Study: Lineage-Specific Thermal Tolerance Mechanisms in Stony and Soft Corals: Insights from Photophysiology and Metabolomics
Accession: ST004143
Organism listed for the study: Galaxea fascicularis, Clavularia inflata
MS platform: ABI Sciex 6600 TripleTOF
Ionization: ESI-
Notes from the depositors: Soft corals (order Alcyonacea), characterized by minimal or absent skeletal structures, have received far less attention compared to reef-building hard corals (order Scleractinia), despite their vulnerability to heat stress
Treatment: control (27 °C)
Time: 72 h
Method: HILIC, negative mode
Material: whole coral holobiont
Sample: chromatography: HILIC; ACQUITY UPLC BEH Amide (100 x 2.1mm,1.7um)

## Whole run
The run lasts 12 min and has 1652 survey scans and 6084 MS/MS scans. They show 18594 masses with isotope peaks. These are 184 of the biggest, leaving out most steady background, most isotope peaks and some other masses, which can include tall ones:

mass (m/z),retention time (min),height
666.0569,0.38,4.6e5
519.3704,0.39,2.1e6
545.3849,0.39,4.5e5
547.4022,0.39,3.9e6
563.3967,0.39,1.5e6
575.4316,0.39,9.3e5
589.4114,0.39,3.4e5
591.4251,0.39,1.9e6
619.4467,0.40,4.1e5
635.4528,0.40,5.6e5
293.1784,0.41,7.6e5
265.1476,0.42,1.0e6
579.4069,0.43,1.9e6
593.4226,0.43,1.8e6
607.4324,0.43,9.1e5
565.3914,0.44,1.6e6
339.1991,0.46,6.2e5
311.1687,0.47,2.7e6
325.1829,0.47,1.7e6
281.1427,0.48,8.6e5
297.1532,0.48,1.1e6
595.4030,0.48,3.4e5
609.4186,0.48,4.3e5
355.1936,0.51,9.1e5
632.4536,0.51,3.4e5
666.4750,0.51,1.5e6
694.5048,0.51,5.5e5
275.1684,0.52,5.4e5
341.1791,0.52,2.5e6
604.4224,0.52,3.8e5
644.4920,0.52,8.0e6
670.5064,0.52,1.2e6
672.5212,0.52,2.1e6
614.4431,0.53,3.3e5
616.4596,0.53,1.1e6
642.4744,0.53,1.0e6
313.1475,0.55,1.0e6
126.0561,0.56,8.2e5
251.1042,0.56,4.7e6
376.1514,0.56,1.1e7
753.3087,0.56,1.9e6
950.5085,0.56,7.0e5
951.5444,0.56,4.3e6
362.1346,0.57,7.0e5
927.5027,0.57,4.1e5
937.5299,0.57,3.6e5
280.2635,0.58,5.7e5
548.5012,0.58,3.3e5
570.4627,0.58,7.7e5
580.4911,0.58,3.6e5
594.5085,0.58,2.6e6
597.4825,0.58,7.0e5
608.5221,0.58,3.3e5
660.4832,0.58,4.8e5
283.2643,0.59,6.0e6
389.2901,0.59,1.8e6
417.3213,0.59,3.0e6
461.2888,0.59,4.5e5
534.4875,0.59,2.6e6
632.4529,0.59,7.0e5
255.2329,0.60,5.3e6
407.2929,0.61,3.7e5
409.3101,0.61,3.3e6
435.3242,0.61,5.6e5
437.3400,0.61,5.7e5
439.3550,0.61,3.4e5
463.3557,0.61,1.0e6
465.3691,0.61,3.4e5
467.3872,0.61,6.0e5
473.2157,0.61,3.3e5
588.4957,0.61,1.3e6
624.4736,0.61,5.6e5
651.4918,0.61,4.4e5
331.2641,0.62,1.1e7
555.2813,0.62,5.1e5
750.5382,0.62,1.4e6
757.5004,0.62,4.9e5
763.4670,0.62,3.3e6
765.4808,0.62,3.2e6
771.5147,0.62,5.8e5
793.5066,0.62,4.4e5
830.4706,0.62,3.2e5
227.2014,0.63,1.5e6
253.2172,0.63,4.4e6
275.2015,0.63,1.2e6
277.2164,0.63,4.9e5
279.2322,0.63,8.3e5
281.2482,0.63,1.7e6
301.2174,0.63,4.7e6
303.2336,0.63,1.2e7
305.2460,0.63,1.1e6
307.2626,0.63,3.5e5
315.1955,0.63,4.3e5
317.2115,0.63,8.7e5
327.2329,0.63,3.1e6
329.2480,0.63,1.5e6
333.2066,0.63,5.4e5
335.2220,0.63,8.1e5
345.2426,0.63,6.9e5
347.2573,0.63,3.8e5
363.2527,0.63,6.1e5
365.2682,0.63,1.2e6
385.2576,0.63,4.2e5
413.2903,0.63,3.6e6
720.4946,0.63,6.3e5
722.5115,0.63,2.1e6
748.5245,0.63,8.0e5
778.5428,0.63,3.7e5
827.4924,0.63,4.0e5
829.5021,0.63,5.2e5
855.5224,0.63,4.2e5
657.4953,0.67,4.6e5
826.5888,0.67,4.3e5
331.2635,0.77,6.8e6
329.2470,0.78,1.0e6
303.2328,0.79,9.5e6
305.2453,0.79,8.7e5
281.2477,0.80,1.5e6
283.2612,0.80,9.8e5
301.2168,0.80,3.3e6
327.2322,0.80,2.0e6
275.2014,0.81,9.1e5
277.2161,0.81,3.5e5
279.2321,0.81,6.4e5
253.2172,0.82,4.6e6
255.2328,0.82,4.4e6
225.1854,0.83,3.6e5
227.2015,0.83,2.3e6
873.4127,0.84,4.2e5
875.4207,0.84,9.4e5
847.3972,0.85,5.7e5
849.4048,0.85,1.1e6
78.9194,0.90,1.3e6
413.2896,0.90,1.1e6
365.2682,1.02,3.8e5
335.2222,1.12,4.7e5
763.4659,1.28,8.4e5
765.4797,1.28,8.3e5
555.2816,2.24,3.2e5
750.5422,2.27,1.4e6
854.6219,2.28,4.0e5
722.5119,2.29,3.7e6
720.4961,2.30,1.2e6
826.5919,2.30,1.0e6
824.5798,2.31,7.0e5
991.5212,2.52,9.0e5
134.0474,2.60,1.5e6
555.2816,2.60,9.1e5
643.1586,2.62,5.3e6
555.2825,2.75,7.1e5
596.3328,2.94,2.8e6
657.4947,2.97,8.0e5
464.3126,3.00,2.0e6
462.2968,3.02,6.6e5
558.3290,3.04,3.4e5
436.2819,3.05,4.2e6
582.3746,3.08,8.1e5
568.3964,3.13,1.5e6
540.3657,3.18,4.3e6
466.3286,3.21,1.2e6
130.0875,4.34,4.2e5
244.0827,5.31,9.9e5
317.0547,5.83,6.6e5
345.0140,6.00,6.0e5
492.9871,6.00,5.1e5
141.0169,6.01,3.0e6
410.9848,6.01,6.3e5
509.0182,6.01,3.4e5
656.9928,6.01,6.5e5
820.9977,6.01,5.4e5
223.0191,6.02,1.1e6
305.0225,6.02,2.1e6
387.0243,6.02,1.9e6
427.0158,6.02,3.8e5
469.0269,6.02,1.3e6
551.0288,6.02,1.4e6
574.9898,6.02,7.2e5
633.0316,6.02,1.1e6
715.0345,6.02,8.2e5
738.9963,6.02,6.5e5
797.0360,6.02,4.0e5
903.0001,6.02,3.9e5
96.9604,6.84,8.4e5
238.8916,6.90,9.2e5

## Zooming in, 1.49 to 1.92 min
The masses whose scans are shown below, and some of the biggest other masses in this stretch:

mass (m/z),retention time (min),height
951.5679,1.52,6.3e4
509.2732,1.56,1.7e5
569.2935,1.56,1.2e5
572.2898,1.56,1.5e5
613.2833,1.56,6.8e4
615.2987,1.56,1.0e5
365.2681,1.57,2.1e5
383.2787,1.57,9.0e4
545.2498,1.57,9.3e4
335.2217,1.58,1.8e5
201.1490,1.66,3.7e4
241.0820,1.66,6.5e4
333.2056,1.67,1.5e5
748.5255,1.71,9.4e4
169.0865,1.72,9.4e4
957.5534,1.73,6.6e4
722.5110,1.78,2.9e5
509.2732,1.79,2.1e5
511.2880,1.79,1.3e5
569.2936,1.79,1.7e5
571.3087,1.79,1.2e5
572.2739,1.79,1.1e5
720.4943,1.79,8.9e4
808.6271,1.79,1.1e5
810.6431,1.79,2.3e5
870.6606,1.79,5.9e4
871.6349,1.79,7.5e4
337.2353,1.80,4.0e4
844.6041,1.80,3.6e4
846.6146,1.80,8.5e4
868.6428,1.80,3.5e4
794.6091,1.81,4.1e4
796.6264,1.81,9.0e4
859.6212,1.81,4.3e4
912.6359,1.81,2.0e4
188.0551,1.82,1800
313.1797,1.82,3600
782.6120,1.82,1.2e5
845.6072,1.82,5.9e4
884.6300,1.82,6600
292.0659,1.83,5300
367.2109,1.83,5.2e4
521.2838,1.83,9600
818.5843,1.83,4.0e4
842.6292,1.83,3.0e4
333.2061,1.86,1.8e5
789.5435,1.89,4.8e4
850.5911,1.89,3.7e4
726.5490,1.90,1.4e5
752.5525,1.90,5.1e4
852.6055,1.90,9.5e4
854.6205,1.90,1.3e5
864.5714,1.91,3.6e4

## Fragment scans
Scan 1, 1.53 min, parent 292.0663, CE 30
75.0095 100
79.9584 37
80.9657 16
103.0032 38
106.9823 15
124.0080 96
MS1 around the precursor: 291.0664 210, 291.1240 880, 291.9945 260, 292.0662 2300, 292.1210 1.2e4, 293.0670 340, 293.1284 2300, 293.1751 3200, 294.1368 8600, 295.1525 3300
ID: Tentative formulas, best first: C11H18NO4S2- 0.60. Top candidate: [M-H]- of C11H19NO4S2. Under C11H18NO4S2-: assigned product ions: 124.0080 C2H6NO3S-, 103.0032 C3H3O4-, 80.9657 HO3S-, 75.0095 C2H3O3-. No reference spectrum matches. The spectrum may be mixed.

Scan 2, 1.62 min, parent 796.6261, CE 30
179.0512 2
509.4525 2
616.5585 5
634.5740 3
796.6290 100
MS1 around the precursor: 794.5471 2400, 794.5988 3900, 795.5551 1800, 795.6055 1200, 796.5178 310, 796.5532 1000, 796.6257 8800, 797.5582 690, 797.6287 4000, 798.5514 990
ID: Ion C46H86NO9-, likely [M-H]- of C46H87NO9; structure open. Class: Sphingolipids.
Assigned peaks: m/z 796.6290 C46H86NO9- precursor; m/z 634.5740 C40H76NO4-; m/z 616.5585 C44H72O-•; m/z 179.0512 C13H7O-

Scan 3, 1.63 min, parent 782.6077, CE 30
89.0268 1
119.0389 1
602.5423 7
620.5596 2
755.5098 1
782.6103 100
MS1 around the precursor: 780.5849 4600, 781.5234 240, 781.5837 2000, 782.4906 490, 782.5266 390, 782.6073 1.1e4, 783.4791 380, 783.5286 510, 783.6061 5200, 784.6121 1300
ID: Lipid HexCer 39:2;O3 (C45H85NO9, [M-H]-); chains and positions are not fixed.
Assigned peaks: m/z 782.6103 C45H84NO9- precursor; m/z 620.5596 C39H74NO4-; m/z 602.5423 C43H70O-•

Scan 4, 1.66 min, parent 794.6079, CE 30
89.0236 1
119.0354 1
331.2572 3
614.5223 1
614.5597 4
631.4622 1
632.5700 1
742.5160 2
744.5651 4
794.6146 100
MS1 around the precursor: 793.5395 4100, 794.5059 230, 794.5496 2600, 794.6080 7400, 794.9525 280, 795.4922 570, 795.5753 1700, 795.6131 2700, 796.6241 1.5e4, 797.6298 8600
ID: Composition C46H84NO9-; not identified further. A better scan would help confirm this.

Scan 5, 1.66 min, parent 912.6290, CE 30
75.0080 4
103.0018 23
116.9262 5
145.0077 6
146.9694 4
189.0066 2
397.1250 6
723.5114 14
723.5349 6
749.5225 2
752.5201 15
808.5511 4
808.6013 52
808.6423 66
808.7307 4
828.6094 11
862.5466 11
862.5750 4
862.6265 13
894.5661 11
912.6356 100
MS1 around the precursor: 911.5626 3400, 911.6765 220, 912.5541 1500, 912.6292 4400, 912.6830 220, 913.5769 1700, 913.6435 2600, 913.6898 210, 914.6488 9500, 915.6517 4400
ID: Ion formula probably C50H91NO11P-. Another ion of the same compound would help confirm this.

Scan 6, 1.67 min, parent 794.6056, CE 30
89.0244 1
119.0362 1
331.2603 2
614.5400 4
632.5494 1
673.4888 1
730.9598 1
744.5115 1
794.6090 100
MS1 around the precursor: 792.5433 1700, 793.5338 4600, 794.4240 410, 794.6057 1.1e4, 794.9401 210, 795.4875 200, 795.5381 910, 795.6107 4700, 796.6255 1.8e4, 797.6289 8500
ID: Ion formula probably C46H85NO7P-. Another ion of the same compound would help confirm this.

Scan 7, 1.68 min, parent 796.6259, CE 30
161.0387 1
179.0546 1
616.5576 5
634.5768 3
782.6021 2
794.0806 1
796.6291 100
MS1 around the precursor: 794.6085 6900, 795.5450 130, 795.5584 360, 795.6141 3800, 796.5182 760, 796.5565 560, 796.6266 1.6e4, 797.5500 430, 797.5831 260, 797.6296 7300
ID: Ion C46H86NO9-, likely [M-H]- of C46H87NO9; structure open. Class: Sphingolipids.
Assigned peaks: m/z 796.6291 C46H86NO9- precursor; m/z 634.5768 C40H76NO4-; m/z 616.5576 C44H72O-•; m/z 179.0546 C6H11O6-

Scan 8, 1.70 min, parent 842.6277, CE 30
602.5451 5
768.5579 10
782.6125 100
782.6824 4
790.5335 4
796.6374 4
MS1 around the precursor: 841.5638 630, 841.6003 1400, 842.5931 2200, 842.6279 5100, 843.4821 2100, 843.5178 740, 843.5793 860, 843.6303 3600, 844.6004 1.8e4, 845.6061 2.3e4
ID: Comes out with scan 3, and together they fit one molecule, C45H85NO9, as [M-H]- there and [M+CH3COO]- here. The ion is then C47H88NO11-.
Assigned peaks: m/z 782.6125 C45H84NO9- loss of C2H4O2; m/z 768.5579 C43H78NO10- loss of C4H10O

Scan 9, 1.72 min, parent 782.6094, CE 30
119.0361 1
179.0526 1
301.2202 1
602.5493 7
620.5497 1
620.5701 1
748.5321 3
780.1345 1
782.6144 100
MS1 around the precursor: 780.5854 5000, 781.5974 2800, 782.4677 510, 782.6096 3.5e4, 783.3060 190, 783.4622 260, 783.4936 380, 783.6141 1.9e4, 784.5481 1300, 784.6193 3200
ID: Ion C45H84NO9-, likely [M-H]- of C45H85NO9; structure open. A better scan would help confirm this.
Assigned peaks: m/z 782.6144 C45H84NO9- precursor; m/z 620.5497 C35H74NO7-; m/z 602.5493 C39H72NO3-

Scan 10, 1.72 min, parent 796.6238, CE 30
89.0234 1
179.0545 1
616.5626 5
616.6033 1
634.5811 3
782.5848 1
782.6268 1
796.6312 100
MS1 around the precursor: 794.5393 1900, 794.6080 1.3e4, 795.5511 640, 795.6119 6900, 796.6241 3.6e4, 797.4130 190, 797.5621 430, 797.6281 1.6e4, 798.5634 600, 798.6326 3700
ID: A weak lead: HexCer 40:3;O3, C46H85NO9, [M-H]-. What was isolated is the M+2 isotope of that ion.

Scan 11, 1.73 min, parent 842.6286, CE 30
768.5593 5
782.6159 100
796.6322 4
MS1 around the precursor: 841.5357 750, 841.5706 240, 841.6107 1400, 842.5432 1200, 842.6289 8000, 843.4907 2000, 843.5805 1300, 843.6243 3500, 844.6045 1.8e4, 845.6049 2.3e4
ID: Appears at about the same time as scan 3, and the two masses fit one molecule, C45H85NO9, as [M-H]- there and [M+CH3COO]- here. So this ion is probably C47H88NO11-.
Assigned peaks: m/z 796.6322 C46H86NO9- loss of CH2O2; m/z 782.6159 C45H84NO9- loss of C2H4O2; m/z 768.5593 C43H78NO10- loss of C4H10O

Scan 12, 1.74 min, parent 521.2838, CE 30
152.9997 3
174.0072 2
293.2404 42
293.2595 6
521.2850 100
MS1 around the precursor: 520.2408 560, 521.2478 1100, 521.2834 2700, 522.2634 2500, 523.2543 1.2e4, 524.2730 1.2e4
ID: Ion C25H46O9P-, likely [M-H]- of C25H47O9P; structure open. Class: Glycerophospholipids. A better scan would help confirm this.

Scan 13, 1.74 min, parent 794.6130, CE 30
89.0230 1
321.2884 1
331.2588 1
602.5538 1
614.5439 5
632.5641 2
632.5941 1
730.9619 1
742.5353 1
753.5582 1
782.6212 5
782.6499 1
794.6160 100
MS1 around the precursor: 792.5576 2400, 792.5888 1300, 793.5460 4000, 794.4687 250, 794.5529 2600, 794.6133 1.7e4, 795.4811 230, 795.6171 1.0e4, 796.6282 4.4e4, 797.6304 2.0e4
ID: Composition C46H84NO9-; not identified further. A better scan would help confirm this.

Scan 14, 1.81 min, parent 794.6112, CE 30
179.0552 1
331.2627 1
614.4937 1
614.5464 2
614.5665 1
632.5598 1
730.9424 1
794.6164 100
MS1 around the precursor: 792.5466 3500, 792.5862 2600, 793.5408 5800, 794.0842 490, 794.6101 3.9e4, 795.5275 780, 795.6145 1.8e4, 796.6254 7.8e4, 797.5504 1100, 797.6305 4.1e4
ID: Probably HexCer 40:3;O3, C46H85NO9, as [M-H]-.
Assigned peaks: m/z 794.6164 C46H84NO9- precursor; m/z 632.5598 C40H74NO4-; m/z 614.5665 C44H72N-; m/z 614.4937 C39H66O5-•; m/z 331.2627 C22H35O2-; m/z 179.0552 C6H11O6-

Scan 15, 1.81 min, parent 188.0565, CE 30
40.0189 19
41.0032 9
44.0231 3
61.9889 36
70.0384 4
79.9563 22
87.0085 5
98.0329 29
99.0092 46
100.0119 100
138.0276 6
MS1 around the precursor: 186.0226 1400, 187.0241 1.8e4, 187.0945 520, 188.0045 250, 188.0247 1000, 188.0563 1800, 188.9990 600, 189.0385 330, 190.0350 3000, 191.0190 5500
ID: Composition C7H10NO5-; not identified further. A better scan would help confirm this. Much of the strong signal is not assigned to this ion.

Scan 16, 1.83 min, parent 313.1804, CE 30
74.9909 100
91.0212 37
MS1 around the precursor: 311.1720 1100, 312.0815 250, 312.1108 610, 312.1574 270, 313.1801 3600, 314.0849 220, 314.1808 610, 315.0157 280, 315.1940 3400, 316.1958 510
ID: Ion formula probably C20H25O3-. Another ion of the same compound would help confirm this. Much of the strong signal is not assigned to this ion.

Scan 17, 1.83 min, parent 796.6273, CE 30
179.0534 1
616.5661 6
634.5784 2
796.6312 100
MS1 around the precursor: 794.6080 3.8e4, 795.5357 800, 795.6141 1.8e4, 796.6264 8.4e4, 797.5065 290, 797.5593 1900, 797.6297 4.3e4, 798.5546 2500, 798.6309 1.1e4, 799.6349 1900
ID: Ion C46H86NO9-, likely [M-H]- of C46H87NO9; structure open. Class: Sphingolipids.
Assigned peaks: m/z 796.6312 C46H86NO9- precursor; m/z 634.5784 C40H76NO4-; m/z 616.5661 C40H74NO3-

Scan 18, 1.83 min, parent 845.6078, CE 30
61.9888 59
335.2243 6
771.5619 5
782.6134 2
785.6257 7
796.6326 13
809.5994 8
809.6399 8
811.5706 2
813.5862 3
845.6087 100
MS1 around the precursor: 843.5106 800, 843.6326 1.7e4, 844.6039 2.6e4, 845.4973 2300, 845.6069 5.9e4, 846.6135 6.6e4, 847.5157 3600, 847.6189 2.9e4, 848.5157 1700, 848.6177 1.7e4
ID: This mass peaks at the same time as that of scan 3, and together they fit one molecule, C45H85NO9, as [M-H]- there and [M+NO3]- here. From this scan alone: Ion formula probably C46H87NO10P-. What was isolated is the M+1 isotope of that ion.

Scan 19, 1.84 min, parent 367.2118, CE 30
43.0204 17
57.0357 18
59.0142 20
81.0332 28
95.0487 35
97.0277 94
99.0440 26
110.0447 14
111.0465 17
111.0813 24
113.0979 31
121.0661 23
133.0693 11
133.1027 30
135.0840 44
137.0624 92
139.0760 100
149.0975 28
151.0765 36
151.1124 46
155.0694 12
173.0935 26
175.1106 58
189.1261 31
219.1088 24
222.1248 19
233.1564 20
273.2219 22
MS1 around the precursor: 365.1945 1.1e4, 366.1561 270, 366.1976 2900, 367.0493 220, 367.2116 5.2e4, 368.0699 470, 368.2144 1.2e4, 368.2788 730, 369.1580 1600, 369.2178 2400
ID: Ion formula probably C20H31O6-.

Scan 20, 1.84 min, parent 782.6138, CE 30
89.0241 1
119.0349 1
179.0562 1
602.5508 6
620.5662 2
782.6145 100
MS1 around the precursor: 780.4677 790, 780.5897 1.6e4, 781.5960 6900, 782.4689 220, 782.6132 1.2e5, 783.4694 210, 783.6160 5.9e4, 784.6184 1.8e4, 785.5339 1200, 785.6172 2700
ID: Lipid HexCer 39:2;O3 (C45H85NO9, [M-H]-); chains and positions are not fixed.
Assigned peaks: m/z 782.6145 C45H84NO9- precursor; m/z 620.5662 C39H74NO4-; m/z 602.5508 C39H72NO3-; m/z 179.0562 C6H11O6-; m/z 119.0349 C4H7O4-; m/z 89.0241 C3H5O3-

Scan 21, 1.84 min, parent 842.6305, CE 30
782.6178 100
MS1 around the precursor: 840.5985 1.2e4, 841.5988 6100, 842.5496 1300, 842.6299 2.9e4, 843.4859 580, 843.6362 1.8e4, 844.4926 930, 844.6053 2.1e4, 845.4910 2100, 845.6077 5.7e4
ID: This mass peaks at the same time as that of scan 3, and together they fit one molecule, C45H85NO9, as [M-H]- there and [M+CH3COO]- here. The ion is then C47H88NO11-.
Assigned peaks: m/z 782.6178 C45H84NO9- loss of C2H4O2

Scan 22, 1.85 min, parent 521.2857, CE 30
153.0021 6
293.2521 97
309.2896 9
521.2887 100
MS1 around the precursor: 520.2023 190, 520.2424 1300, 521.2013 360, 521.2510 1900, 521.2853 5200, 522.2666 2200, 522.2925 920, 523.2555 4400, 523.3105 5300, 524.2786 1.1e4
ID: Composition C25H46O9P-; not identified further. A better scan would help confirm this.

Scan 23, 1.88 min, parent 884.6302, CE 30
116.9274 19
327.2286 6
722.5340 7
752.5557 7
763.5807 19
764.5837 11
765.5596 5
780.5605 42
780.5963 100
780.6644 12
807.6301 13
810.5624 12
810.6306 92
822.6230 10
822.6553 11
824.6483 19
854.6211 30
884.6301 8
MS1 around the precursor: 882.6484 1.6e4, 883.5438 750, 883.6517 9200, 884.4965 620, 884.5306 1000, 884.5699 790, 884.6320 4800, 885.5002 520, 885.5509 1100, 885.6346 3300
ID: Losses from the precursor: CH2O to 854.6211, C2H2O3 to 810.6306. No formula scored well. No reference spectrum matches.

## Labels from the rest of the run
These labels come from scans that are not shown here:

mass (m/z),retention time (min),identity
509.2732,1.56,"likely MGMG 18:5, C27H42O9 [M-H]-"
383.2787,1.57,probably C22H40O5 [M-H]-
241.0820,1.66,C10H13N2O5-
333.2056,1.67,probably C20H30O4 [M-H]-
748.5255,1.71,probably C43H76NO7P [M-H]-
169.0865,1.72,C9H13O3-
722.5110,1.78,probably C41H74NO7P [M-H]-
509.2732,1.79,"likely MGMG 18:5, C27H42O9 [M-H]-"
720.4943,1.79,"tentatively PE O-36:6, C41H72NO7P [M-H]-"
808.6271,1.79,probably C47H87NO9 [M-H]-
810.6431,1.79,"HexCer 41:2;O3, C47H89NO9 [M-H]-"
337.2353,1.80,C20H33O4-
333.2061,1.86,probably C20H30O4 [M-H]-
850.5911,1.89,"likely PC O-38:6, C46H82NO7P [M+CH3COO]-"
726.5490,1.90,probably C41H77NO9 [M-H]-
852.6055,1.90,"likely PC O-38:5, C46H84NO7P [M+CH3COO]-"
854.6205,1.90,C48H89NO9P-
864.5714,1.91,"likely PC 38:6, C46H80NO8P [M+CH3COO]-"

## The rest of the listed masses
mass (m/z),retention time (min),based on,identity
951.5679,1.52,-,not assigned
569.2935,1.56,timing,probably [M+CH3COO]- of the molecule that gives 509.2732 (likely MGMG 18:5)
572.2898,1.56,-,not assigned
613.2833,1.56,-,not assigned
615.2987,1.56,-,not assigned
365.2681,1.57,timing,probably [M-H-H2O]- of the molecule that gives 383.2787 (C22H40O5)
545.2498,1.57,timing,probably [M+Cl]- of the molecule that gives 509.2732 (likely MGMG 18:5)
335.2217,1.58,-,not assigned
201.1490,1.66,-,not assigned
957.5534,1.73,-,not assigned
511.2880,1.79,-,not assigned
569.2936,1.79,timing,probably [M+CH3COO]- of the molecule that gives 509.2732 (likely MGMG 18:5)
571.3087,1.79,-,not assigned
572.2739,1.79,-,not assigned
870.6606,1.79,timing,probably [M+CH3COO]- of the molecule that gives 810.6431 (HexCer 41:2;O3)
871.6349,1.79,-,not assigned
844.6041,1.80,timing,probably [M+Cl]- of the molecule that gives 808.6271 (C47H87NO9)
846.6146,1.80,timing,probably [M+Cl]- of the molecule that gives 810.6431 (HexCer 41:2;O3)
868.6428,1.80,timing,probably [M+CH3COO]- of the molecule that gives 808.6271 (C47H87NO9)
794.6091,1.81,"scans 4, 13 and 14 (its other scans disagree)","likely HexCer 40:3;O3, C46H85NO9 [M-H]-"
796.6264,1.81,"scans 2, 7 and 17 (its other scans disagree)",probably C46H87NO9 [M-H]-
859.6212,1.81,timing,probably [M+NO3]- of the molecule that gives 796.6264 (C46H87NO9)
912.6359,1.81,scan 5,tentatively C50H91NO11P-
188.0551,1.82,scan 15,probably C7H10NO5- (the spectrum may be mixed)
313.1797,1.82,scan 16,tentatively C20H25O3- (the spectrum may be mixed)
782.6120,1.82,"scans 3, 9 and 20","HexCer 39:2;O3, C45H85NO9 [M-H]-"
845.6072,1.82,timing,probably [M+NO3]- of the molecule that gives 782.6120 (HexCer 39:2;O3)
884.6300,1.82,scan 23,not assigned
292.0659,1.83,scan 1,not assigned
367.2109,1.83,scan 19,tentatively C20H31O6-
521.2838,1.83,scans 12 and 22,probably C25H47O9P [M-H]-
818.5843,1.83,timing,probably [M+Cl]- of the molecule that gives 782.6120 (HexCer 39:2;O3)
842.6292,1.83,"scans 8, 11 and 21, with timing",probably [M+CH3COO]- of the molecule that gives 782.6120 (HexCer 39:2;O3)
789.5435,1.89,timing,probably [M+NO3]- of the molecule that gives 726.5490 (C41H77NO9)
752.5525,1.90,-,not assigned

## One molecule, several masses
- At 1.56 min, 3 masses probably come from one molecule, likely MGMG 18:5 (C27H42O9): 509.2732 [M-H]-, 569.2935 [M+CH3COO]- and 545.2498 [M+Cl]-.
- At 1.57 min, 2 masses probably come from one molecule, C22H40O5: 383.2787 [M-H]- and 365.2681 [M-H-H2O]-.
- At 1.79 min, 3 masses probably come from one molecule, HexCer 41:2;O3 (C47H89NO9): 810.6431 [M-H]-, 870.6606 [M+CH3COO]- and 846.6146 [M+Cl]-.
- At 1.79 min, 2 masses probably come from one molecule, likely MGMG 18:5 (C27H42O9): 509.2732 [M-H]- and 569.2936 [M+CH3COO]-.
- At 1.79 min, 3 masses probably come from one molecule, C47H87NO9: 808.6271 [M-H]-, 868.6428 [M+CH3COO]- and 844.6041 [M+Cl]-.
- At 1.81 min, 2 masses probably come from one molecule, C46H87NO9: 796.6264 [M-H]- and 859.6212 [M+NO3]-.
- At 1.82 min, 4 masses probably come from one molecule, HexCer 39:2;O3 (C45H85NO9): 782.6120 [M-H]-, 842.6292 [M+CH3COO]-, 818.5843 [M+Cl]- and 845.6072 [M+NO3]-.
- At 1.90 min, 2 masses probably come from one molecule, C41H77NO9: 726.5490 [M-H]- and 789.5435 [M+NO3]-.